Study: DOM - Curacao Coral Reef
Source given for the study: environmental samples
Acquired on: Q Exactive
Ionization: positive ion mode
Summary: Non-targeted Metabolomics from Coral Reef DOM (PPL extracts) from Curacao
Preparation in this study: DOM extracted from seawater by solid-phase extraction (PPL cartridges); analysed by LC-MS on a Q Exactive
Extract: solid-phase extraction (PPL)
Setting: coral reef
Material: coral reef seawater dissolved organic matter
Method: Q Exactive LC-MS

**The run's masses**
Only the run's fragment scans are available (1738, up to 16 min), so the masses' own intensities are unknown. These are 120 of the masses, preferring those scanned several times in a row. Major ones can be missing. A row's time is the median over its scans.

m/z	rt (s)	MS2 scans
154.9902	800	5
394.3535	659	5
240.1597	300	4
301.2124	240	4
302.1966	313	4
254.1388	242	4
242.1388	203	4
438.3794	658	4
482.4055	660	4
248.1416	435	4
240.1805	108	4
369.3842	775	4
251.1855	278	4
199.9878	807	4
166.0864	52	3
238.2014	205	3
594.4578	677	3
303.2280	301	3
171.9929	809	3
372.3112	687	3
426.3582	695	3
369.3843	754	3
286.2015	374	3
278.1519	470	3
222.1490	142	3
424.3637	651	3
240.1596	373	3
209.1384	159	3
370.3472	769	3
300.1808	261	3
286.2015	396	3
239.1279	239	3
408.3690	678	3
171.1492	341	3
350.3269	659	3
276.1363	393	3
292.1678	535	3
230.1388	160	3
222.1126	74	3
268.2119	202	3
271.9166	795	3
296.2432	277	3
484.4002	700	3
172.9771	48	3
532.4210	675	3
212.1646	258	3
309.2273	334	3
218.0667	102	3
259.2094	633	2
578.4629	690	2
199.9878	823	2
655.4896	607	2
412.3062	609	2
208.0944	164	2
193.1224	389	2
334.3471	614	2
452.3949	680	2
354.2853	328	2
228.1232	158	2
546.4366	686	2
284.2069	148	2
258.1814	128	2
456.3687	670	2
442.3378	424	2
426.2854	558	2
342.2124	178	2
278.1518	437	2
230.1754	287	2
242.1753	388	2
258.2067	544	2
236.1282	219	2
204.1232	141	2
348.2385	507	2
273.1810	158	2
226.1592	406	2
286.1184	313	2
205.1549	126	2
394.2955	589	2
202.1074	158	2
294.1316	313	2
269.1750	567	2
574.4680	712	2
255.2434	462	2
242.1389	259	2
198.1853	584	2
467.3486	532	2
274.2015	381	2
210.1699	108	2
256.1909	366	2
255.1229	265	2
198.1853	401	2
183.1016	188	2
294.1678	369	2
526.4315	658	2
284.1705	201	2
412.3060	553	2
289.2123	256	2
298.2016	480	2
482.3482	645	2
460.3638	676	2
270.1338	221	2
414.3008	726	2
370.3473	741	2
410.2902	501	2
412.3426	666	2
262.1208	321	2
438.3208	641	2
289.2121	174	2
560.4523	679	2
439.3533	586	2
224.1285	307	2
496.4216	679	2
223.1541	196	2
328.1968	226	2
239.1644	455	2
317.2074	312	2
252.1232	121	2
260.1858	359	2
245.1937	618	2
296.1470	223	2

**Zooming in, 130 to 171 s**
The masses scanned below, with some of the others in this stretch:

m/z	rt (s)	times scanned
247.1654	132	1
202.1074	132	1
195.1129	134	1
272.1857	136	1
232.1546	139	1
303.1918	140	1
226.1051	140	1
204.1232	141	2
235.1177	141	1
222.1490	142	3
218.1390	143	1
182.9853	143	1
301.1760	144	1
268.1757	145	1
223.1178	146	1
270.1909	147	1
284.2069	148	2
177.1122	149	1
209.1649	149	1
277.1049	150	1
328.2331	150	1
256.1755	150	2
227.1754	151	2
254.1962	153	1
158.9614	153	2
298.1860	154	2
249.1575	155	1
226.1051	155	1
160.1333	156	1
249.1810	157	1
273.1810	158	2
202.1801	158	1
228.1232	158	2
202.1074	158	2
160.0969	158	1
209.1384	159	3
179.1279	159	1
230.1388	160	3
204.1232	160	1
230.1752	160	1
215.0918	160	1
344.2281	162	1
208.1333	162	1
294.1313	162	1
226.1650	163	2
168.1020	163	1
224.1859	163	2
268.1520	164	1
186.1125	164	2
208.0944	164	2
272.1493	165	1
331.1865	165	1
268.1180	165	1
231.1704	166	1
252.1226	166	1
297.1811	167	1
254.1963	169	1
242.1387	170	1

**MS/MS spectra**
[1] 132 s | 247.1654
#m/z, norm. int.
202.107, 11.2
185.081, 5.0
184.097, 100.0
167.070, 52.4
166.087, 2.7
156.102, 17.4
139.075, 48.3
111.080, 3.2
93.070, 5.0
Best ion formula, uncertain: C11H23N2O4+.
Peaks:
m/z 93.070 C7H9+
m/z 139.075 C8H11O2+
m/z 156.102 C8H14NO2+ (loss of C3H9NO2)
m/z 184.097 C9H14NO3+
m/z 202.107 C9H16NO4+ (loss of C2H7N)

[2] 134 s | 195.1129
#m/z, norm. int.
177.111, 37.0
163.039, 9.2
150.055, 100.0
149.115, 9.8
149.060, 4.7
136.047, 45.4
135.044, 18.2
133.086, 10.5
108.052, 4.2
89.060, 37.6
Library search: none. No formula scored well. Precursor loses C2H7N to 150.055. By mass alone: 89.060 C4H9O2+.

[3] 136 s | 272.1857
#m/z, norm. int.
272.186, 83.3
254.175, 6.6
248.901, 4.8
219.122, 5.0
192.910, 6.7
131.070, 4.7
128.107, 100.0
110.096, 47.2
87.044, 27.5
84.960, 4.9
C14H26NO4+; most likely C14H25NO4 as [M+H]+. No structure assigned.
Chance of each structure for C14H25NO4 [M+H]+:
CC(C)C(O)(C(=O)OC1CCN2CCCC12)C(C)O 13%
none of these 87%
Peaks:
m/z 87.044 C4H7O2+
m/z 110.096 C7H12N+
m/z 128.107 C7H14NO+
m/z 131.070 C6H11O3+
m/z 254.175 C14H24NO3+ (loss of H2O)
m/z 272.186 precursor

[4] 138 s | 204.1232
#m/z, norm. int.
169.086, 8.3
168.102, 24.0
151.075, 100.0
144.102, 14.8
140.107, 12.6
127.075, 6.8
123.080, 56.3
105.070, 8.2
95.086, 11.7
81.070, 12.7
The ion is C9H18NO4+.
Peaks:
m/z 81.070 C6H9+
m/z 95.086 C7H11+
m/z 105.070 C8H9+
m/z 123.080 C8H11O+
m/z 127.075 C7H11O2+ (loss of C2H7NO2)
m/z 140.107 C8H14NO+ (loss of CH2O2 + H2O)
m/z 144.102 C7H14NO2+ (loss of C2H4O2)
m/z 151.075 C9H11O2+ (loss of 2 H2O + NH3)
m/z 168.102 C9H14NO2+ (loss of 2 H2O)
m/z 169.086 C9H13O3+ (loss of H2O + NH3)

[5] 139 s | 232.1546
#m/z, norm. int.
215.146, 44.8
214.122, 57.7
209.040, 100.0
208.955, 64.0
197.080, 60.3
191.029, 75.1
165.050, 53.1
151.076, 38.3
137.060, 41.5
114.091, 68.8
The ion is C11H22NO4+. This scan alone may not settle the call.

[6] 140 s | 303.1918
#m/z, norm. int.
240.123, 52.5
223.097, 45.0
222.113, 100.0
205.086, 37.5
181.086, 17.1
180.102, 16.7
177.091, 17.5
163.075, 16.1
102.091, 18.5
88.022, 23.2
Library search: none. Tentative formulas, best first: C14H27N2O5+ 0.10. By mass alone: 102.091 C5H12NO+.

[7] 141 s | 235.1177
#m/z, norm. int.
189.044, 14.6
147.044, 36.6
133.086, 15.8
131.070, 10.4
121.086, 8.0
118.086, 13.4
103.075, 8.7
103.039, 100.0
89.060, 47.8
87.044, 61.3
The ion is C10H19O6+.
Chance of each structure:
O=C1COCCOCCOCCOCCO1 as [M+H]+ (in silico) 12%
O=C(CO)OCCOCCOCCOCCO as [M+H-H2O]+ 5%
none of these 83%
Peaks:
m/z 87.044 C4H7O2+
m/z 89.060 C4H9O2+
m/z 103.039 C4H7O3+
m/z 103.075 C5H11O2+
m/z 131.070 C6H11O3+
m/z 133.086 C6H13O3+
m/z 147.044 C9H7O2+

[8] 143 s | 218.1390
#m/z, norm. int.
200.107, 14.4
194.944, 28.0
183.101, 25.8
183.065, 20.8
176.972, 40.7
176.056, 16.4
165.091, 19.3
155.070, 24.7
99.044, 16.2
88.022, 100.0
Best ion formula, uncertain: C10H20NO4+. The call may need more than this one scan.

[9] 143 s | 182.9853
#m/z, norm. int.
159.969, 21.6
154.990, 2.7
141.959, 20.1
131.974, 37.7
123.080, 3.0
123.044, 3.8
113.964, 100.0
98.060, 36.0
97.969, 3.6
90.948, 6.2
Reads as inorganic or metal-containing ion.

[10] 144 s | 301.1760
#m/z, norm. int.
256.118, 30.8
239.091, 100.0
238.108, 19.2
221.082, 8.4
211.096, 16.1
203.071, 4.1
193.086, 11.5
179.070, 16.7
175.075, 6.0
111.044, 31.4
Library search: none. No formula scored well. Precursor loses C2H7N to 256.118. By mass alone: 111.044 C6H7O2+.

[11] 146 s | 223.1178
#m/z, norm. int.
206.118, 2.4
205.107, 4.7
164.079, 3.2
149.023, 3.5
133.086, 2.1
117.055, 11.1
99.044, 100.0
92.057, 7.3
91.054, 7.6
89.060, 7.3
The ion is C9H19O6+.
Peaks:
m/z 89.060 C4H9O2+
m/z 91.054 C7H7+
m/z 99.044 C5H7O2+
m/z 117.055 C5H9O3+
m/z 205.107 C9H17O5+ (loss of H2O)

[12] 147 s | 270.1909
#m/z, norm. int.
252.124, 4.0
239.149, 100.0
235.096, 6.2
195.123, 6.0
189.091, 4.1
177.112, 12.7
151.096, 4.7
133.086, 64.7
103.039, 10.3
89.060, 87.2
[M+NH4]+ of C11H24O6; best candidate, uncertain: 2,5,8,11,14-Pentaoxahexadecan-16-ol, COCCOCCOCCOCCOCCO. This scan alone may not settle the call.
Chance of each structure for C11H24O6 [M+NH4]+:
2,5,8,11,14-Pentaoxahexadecan-16-ol, COCCOCCOCCOCCOCCO 56%
none of these 44%
Peaks:
m/z 89.060 C4H9O2+
m/z 103.039 C4H7O3+
m/z 133.086 C6H13O3+
m/z 151.096 C6H15O4+
m/z 177.112 C8H17O4+
m/z 195.123 C8H19O5+ (loss of C3H9NO)
m/z 239.149 C10H23O6+ (loss of CH5N)

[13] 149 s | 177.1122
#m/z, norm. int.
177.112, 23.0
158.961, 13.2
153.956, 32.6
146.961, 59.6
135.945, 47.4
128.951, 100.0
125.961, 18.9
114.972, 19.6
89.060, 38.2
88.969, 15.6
C8H17O4+; most likely C8H16O4 as [M+H]+. No structure assigned. Some main peaks are unassigned, so the spectrum may be mixed.

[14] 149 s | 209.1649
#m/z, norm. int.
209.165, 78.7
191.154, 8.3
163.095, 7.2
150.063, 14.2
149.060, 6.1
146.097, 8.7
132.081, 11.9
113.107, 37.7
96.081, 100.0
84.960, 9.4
Best ion formula, uncertain: C12H21N2O+.
Peaks:
m/z 96.081 C6H10N+
m/z 113.107 C6H13N2+ (loss of C6H8O)
m/z 132.081 C9H10N+
m/z 146.097 C10H12N+
m/z 191.154 C12H19N2+ (loss of H2O)
m/z 209.165 precursor

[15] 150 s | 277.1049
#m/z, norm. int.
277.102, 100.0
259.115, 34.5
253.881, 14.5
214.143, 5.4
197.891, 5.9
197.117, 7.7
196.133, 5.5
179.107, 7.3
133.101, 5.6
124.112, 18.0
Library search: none. No formula scored well. By mass alone: 133.101 C10H13+, 124.112 C8H14N+.

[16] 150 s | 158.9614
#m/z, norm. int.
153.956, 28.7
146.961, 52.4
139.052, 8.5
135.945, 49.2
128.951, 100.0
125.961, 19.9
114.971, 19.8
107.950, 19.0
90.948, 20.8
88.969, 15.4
Reads as salt cluster ion.

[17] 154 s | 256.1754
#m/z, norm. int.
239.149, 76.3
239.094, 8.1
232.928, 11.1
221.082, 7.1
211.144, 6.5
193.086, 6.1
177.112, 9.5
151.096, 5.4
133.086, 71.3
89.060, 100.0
Likely pentaethylene glycol, OCCOCCOCCOCCOCCO (C10H22O6, [M+NH4]+).
Chance of each structure for C10H22O6 [M+NH4]+:
pentaethylene glycol, OCCOCCOCCOCCOCCO 88%
none of these 12%
Peaks:
m/z 89.060 C4H9O2+ (piece *CCOCCO)
m/z 133.086 C6H13O3+ (piece *CCOCCOCCO)
m/z 151.096 C6H15O4+ (piece *OCCOCCOCCO)
m/z 177.112 C8H17O4+ (piece *CCOCCOCCOCCO)
m/z 239.149 C10H23O6+ (loss of NH3)

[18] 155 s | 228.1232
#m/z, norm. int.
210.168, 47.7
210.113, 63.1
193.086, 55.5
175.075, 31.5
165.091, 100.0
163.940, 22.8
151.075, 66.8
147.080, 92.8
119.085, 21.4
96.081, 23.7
The ion is C11H18NO4+.
Peaks:
m/z 119.085 C9H11+
m/z 147.080 C10H11O+
m/z 151.075 C9H11O2+ (loss of C2H7NO2)
m/z 165.091 C10H13O2+ (loss of CH5NO2)
m/z 175.075 C11H11O2+ (loss of 2 H2O + NH3)
m/z 193.086 C11H13O3+ (loss of H2O + NH3)
m/z 210.113 C11H16NO3+ (loss of H2O)

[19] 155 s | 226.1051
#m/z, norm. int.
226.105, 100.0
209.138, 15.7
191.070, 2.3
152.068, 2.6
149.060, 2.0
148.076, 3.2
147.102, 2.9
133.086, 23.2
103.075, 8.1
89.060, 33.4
The ion is C9H17NNaO4+. Another ion of the same compound would help confirm this.
Peaks:
m/z 89.060 C4H9O2+
m/z 103.075 C5H11O2+
m/z 133.086 C6H13O3+ (loss of C3H4NNaO)
m/z 147.102 C7H15O3+ (loss of C2H2NNaO)
m/z 148.076 C9H10NO+
m/z 149.060 C9H9O2+
m/z 152.068 C6H11NNaO2+ (loss of C3H6O2)
m/z 226.105 precursor

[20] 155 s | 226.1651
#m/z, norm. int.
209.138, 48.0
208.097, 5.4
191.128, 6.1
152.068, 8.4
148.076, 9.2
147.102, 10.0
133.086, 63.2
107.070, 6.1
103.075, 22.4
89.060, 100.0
C9H24NO5+; most likely C9H20O5 as [M+NH4]+. No structure assigned. Likely class: Organooxygen compounds.
Chance of each structure for C9H20O5 [M+NH4]+:
COCCOCCOCCOCCO 45%
3-[2-[2-(2-hydroxyethoxy)ethoxy]ethoxy]propan-1-ol, OCCCOCCOCCOCCO (in silico) 5%
1-[2-[2-(2-hydroxyethoxy)ethoxy]ethoxy]propan-2-ol, CC(O)COCCOCCOCCO (in silico) 3%
none of these 47%
Peaks:
m/z 89.060 C4H9O2+
m/z 103.075 C5H11O2+
m/z 107.070 C4H11O3+
m/z 133.086 C6H13O3+
m/z 147.102 C7H15O3+
m/z 191.128 C9H19O4+ (loss of H2O + NH3)
m/z 209.138 C9H21O5+ (loss of NH3)

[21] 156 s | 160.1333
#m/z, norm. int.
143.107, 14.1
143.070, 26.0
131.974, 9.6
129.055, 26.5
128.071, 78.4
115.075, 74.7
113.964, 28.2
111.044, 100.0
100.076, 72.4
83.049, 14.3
The ion is C8H18NO2+. Some main peaks are unassigned, so the spectrum may be mixed.

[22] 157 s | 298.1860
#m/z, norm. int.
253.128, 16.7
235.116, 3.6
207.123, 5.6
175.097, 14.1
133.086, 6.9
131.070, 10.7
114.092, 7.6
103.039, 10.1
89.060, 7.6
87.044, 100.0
C12H28NO7+; most likely C12H24O7 as [M+NH4]+. No structure assigned.
Chance of each structure for C12H24O7 [M+NH4]+:
O=CCOCCOCCOCCOCCOCCO 19%
1,4,7,10,13,16-hexaoxacyclooctadecan-2-ol, OC1COCCOCCOCCOCCOCCO1 6%
none of these 75%
Peaks:
m/z 87.044 C4H7O2+
m/z 89.060 C4H9O2+
m/z 103.039 C4H7O3+
m/z 131.070 C6H11O3+
m/z 133.086 C6H13O3+
m/z 207.123 C9H19O5+ (loss of C3H9NO2)
m/z 253.128 C10H21O7+ (loss of C2H7N)

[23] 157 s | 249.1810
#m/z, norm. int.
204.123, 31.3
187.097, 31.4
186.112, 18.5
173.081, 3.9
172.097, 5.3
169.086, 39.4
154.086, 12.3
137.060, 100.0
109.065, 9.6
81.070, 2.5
Best ion formula, uncertain: C11H25N2O4+. Another ion of the same compound would help confirm this. Some main peaks are unassigned, so the spectrum may be mixed.

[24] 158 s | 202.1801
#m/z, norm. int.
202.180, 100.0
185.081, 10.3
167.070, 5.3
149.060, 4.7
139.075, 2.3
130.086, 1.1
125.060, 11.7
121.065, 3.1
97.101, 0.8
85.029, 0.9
Best ion formula, uncertain: C11H24NO2+. Another ion of the same compound would help confirm this.

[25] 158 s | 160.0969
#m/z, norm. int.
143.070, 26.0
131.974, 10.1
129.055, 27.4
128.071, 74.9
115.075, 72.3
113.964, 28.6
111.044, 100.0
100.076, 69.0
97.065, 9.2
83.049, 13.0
C7H14NO3+; most likely C7H13NO3 as [M+H]+. No structure assigned.
Peaks:
m/z 83.049 C5H7O+ (loss of C2H7NO2)
m/z 97.065 C6H9O+ (loss of CH5NO2)
m/z 100.076 C5H10NO+ (loss of C2H4O2)
m/z 111.044 C6H7O2+
m/z 115.075 C6H11O2+ (loss of CH3NO)
m/z 128.071 C6H10NO2+ (loss of CH4O)
m/z 129.055 C6H9O3+ (loss of CH5N)
m/z 143.070 C7H11O3+ (loss of NH3)

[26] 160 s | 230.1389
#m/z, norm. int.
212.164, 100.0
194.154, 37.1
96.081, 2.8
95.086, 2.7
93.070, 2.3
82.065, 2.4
Best ion formula, uncertain: C11H20NO4+. This scan alone may not settle the call.

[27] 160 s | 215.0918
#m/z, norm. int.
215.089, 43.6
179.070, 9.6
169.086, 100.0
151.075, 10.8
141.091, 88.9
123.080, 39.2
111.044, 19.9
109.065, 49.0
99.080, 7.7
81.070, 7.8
C10H15O5+; most likely C10H14O5 as [M+H]+. No structure assigned.
Peaks:
m/z 81.070 C6H9+
m/z 99.080 C6H11O+
m/z 109.065 C7H9O+
m/z 111.044 C6H7O2+
m/z 123.080 C8H11O+ (loss of C2H4O4)
m/z 141.091 C8H13O2+ (loss of C2H2O3)
m/z 151.075 C9H11O2+ (loss of CH2O2 + H2O)
m/z 169.086 C9H13O3+ (loss of CH2O2)
m/z 179.070 C10H11O3+ (loss of 2 H2O)
m/z 215.089 precursor

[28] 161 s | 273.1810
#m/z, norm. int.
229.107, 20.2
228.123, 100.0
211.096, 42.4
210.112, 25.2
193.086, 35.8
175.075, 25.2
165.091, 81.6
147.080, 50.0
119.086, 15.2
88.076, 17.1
Best ion formula, uncertain: C13H25N2O4+.
Peaks:
m/z 88.076 C4H10NO+
m/z 119.086 C9H11+
m/z 147.080 C10H11O+
m/z 165.091 C10H13O2+
m/z 210.112 C11H16NO3+
m/z 228.123 C11H18NO4+ (loss of C2H7N)

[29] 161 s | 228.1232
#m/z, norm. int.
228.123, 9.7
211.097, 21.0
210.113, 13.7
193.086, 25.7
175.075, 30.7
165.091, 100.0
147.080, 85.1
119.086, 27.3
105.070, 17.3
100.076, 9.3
The ion is C11H18NO4+.
Peaks:
m/z 105.070 C8H9+
m/z 119.086 C9H11+
m/z 147.080 C10H11O+
m/z 165.091 C10H13O2+ (loss of CH5NO2)
m/z 175.075 C11H11O2+ (loss of 2 H2O + NH3)
m/z 193.086 C11H13O3+ (loss of H2O + NH3)
m/z 210.113 C11H16NO3+ (loss of H2O)
m/z 211.097 C11H15O4+ (loss of NH3)
m/z 228.123 precursor

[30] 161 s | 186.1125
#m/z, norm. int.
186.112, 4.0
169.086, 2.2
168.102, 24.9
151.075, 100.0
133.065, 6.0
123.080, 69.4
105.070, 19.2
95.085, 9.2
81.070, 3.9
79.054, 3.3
The ion is C9H16NO3+.
Peaks:
m/z 95.085 C7H11+ (loss of C2H5NO3)
m/z 105.070 C8H9+
m/z 123.080 C8H11O+ (loss of CH5NO2)
m/z 133.065 C9H9O+ (loss of 2 H2O + NH3)
m/z 151.075 C9H11O2+ (loss of H2O + NH3)
m/z 168.102 C9H14NO2+ (loss of H2O)
m/z 186.112 precursor

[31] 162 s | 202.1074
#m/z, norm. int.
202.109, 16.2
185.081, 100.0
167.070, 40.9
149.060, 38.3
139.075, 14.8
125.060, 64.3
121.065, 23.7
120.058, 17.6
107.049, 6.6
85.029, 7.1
The ion is C9H16NO4+.
Peaks:
m/z 85.029 C4H5O2+
m/z 107.049 C7H7O+
m/z 120.058 C8H8O+•
m/z 121.065 C8H9O+
m/z 125.060 C7H9O2+ (loss of C2H7NO2)
m/z 139.075 C8H11O2+ (loss of CH5NO2)
m/z 149.060 C9H9O2+ (loss of 2 H2O + NH3)
m/z 167.070 C9H11O3+ (loss of H2O + NH3)
m/z 185.081 C9H13O4+ (loss of NH3)
m/z 202.109 precursor

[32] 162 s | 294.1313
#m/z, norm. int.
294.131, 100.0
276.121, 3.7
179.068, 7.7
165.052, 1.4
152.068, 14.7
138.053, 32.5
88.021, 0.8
Best ion formula, uncertain: C13H21NNaO5+.
Peaks:
m/z 138.053 C5H9NNaO2+
m/z 152.068 C6H11NNaO2+
m/z 165.052 C7H10NaO3+
m/z 179.068 C8H12NaO3+
m/z 276.121 C13H19NNaO4+ (loss of H2O)
m/z 294.131 precursor

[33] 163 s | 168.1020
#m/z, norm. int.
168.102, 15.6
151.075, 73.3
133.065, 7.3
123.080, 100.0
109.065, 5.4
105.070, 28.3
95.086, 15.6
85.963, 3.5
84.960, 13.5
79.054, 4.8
The ion is C9H14NO2+.
Peaks:
m/z 79.054 C6H7+ (loss of C3H7NO2)
m/z 95.086 C7H11+ (loss of C2H3NO2)
m/z 105.070 C8H9+ (loss of CH5NO2)
m/z 109.065 C7H9O+ (loss of C2H5NO)
m/z 123.080 C8H11O+ (loss of CH3NO)
m/z 133.065 C9H9O+ (loss of H2O + NH3)
m/z 151.075 C9H11O2+ (loss of NH3)
m/z 168.102 precursor

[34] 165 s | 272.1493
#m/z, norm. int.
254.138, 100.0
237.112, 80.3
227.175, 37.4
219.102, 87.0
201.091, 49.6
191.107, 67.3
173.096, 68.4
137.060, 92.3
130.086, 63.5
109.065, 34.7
The ion is C13H22NO5+.
Peaks:
m/z 109.065 C7H9O+
m/z 130.086 C6H12NO2+
m/z 137.060 C8H9O2+
m/z 173.096 C12H13O+
m/z 191.107 C12H15O2+
m/z 201.091 C13H13O2+
m/z 219.102 C13H15O3+ (loss of 2 H2O + NH3)
m/z 237.112 C13H17O4+ (loss of H2O + NH3)
m/z 254.138 C13H20NO4+ (loss of H2O)

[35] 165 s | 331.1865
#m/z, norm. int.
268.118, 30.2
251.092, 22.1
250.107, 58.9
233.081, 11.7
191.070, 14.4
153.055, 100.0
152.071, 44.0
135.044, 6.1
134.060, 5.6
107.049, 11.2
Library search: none. No formula scored well. By mass alone: 153.055 C8H9O3+, 152.071 C8H10NO2+, 107.049 C7H7O+.

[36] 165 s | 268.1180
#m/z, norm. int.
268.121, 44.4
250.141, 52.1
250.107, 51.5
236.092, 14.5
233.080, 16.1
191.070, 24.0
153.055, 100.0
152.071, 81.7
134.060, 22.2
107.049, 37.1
The ion is C13H18NO5+.
Peaks:
m/z 107.049 C7H7O+
m/z 134.060 C8H8NO+
m/z 152.071 C8H10NO2+
m/z 153.055 C8H9O3+
m/z 191.070 C11H11O3+ (loss of C2H7NO2)
m/z 233.080 C13H13O4+ (loss of H2O + NH3)
m/z 236.092 C12H14NO4+ (loss of CH4O)
m/z 250.107 C13H16NO4+ (loss of H2O)
m/z 268.121 precursor

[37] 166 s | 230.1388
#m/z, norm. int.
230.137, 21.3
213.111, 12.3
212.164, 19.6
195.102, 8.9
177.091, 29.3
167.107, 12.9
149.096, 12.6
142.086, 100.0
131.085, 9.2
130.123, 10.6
The ion is C11H20NO4+.
Peaks:
m/z 130.123 C7H16NO+
m/z 131.085 C10H11+
m/z 142.086 C7H12NO2+ (loss of C4H8O2)
m/z 149.096 C10H13O+
m/z 167.107 C10H15O2+ (loss of CH5NO2)
m/z 177.091 C11H13O2+ (loss of 2 H2O + NH3)
m/z 195.102 C11H15O3+ (loss of H2O + NH3)
m/z 230.137 precursor

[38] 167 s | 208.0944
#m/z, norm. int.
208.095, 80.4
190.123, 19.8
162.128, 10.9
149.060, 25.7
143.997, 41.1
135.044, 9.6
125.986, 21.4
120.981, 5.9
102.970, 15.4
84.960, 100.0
The ion is C9H15NNaO3+. Another ion of the same compound would help confirm this. Some main peaks are unassigned, so the spectrum may be mixed.

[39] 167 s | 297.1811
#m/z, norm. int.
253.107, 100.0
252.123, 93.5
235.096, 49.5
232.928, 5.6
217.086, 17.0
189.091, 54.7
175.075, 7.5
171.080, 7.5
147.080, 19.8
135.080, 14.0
Best ion formula, uncertain: C15H25N2O4+. Another ion of the same compound would help confirm this.
Peaks:
m/z 135.080 C9H11O+
m/z 147.080 C10H11O+
m/z 171.080 C12H11O+
m/z 189.091 C12H13O2+
m/z 252.123 C13H18NO4+ (loss of C2H7N)

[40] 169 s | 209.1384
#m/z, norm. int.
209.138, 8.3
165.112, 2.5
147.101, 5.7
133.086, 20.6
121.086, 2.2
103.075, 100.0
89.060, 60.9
This mass peaks at the same time as that of scan 20, and the two masses fit one molecule, C9H20O5, as [M+NH4]+ there and [M+H]+ here. That would make the ion C9H21O5+.
Peaks:
m/z 89.060 C4H9O2+
m/z 103.075 C5H11O2+
m/z 133.086 C6H13O3+ (loss of C3H8O2)
m/z 147.101 C7H15O3+ (loss of C2H6O2)
m/z 209.138 precursor

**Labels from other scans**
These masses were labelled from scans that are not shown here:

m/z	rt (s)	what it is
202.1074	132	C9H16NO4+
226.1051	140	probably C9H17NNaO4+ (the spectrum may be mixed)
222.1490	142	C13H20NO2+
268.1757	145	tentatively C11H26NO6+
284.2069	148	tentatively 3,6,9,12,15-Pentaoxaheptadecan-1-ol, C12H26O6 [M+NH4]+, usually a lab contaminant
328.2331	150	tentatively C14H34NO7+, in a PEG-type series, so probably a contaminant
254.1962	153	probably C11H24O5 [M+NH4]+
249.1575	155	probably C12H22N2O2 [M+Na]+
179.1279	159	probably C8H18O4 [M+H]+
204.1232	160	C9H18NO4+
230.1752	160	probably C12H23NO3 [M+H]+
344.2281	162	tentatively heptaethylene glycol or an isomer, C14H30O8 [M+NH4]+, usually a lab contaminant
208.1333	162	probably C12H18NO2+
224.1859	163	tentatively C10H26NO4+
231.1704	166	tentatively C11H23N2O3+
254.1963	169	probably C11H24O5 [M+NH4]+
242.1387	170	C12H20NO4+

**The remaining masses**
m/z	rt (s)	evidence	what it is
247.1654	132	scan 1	tentatively C11H23N2O4+
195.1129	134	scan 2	unknown
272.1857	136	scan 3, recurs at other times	probably C14H25NO4 [M+H]+ (perhaps background, or a peak's tail)
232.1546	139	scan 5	probably C11H22NO4+
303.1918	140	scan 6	unknown
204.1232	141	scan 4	C9H18NO4+
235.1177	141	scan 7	C10H19O6+
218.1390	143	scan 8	tentatively C10H20NO4+
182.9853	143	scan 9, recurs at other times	probably an inorganic or metal-containing ion (perhaps background, or a peak's tail)
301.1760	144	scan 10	unknown
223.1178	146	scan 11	C9H19O6+
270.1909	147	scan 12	tentatively 2,5,8,11,14-Pentaoxahexadecan-16-ol, C11H24O6 [M+NH4]+, usually a lab contaminant
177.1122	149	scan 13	probably C8H16O4 [M+H]+ (the spectrum may be mixed)
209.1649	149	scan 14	tentatively C12H21N2O+
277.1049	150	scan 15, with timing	probably [M+K]+ of the molecule that gives 256.1755 (likely pentaethylene glycol), usually a lab contaminant
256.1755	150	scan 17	likely pentaethylene glycol, C10H22O6 [M+NH4]+, usually a lab contaminant
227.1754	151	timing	probably [M+H]+ of the molecule that gives 249.1575 (C12H22N2O2)
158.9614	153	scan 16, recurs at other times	probably a salt cluster ion (perhaps background, or a peak's tail)
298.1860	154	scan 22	probably C12H24O7 [M+NH4]+
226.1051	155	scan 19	probably C9H17NNaO4+
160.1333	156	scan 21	probably C8H18NO2+ (the spectrum may be mixed)
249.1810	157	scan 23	tentatively C11H25N2O4+ (the spectrum may be mixed)
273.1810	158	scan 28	tentatively C13H25N2O4+
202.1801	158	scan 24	tentatively C11H24NO2+
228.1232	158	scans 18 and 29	C11H18NO4+
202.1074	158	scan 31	C9H16NO4+
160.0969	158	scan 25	probably C7H13NO3 [M+H]+
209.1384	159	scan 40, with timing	probably [M+H]+ of the molecule that gives 226.1650 (C9H20O5)
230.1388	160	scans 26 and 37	tentatively C11H20NO4+
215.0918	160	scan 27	probably C10H14O5 [M+H]+
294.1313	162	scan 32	tentatively C13H21NNaO5+
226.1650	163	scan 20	probably C9H20O5 [M+NH4]+
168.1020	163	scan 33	C9H14NO2+
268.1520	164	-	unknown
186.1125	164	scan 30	C9H16NO3+
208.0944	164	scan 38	probably C9H15NNaO3+ (the spectrum may be mixed)
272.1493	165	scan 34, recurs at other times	C13H22NO5+ (perhaps background, or a peak's tail)
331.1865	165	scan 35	unknown
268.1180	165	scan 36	C13H18NO5+
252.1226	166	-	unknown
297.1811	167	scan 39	tentatively C15H25N2O4+

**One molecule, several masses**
- At 150 s, 2 masses probably come from one molecule, likely pentaethylene glycol (C10H22O6), usually a lab contaminant: 256.1755 [M+NH4]+ and 277.1049 [M+K]+.
- At 155 s, 2 masses probably come from one molecule, C12H22N2O2: 249.1575 [M+Na]+ and 227.1754 [M+H]+.
- At 163 s, 2 masses probably come from one molecule, C9H20O5: 226.1650 [M+NH4]+ and 209.1384 [M+H]+.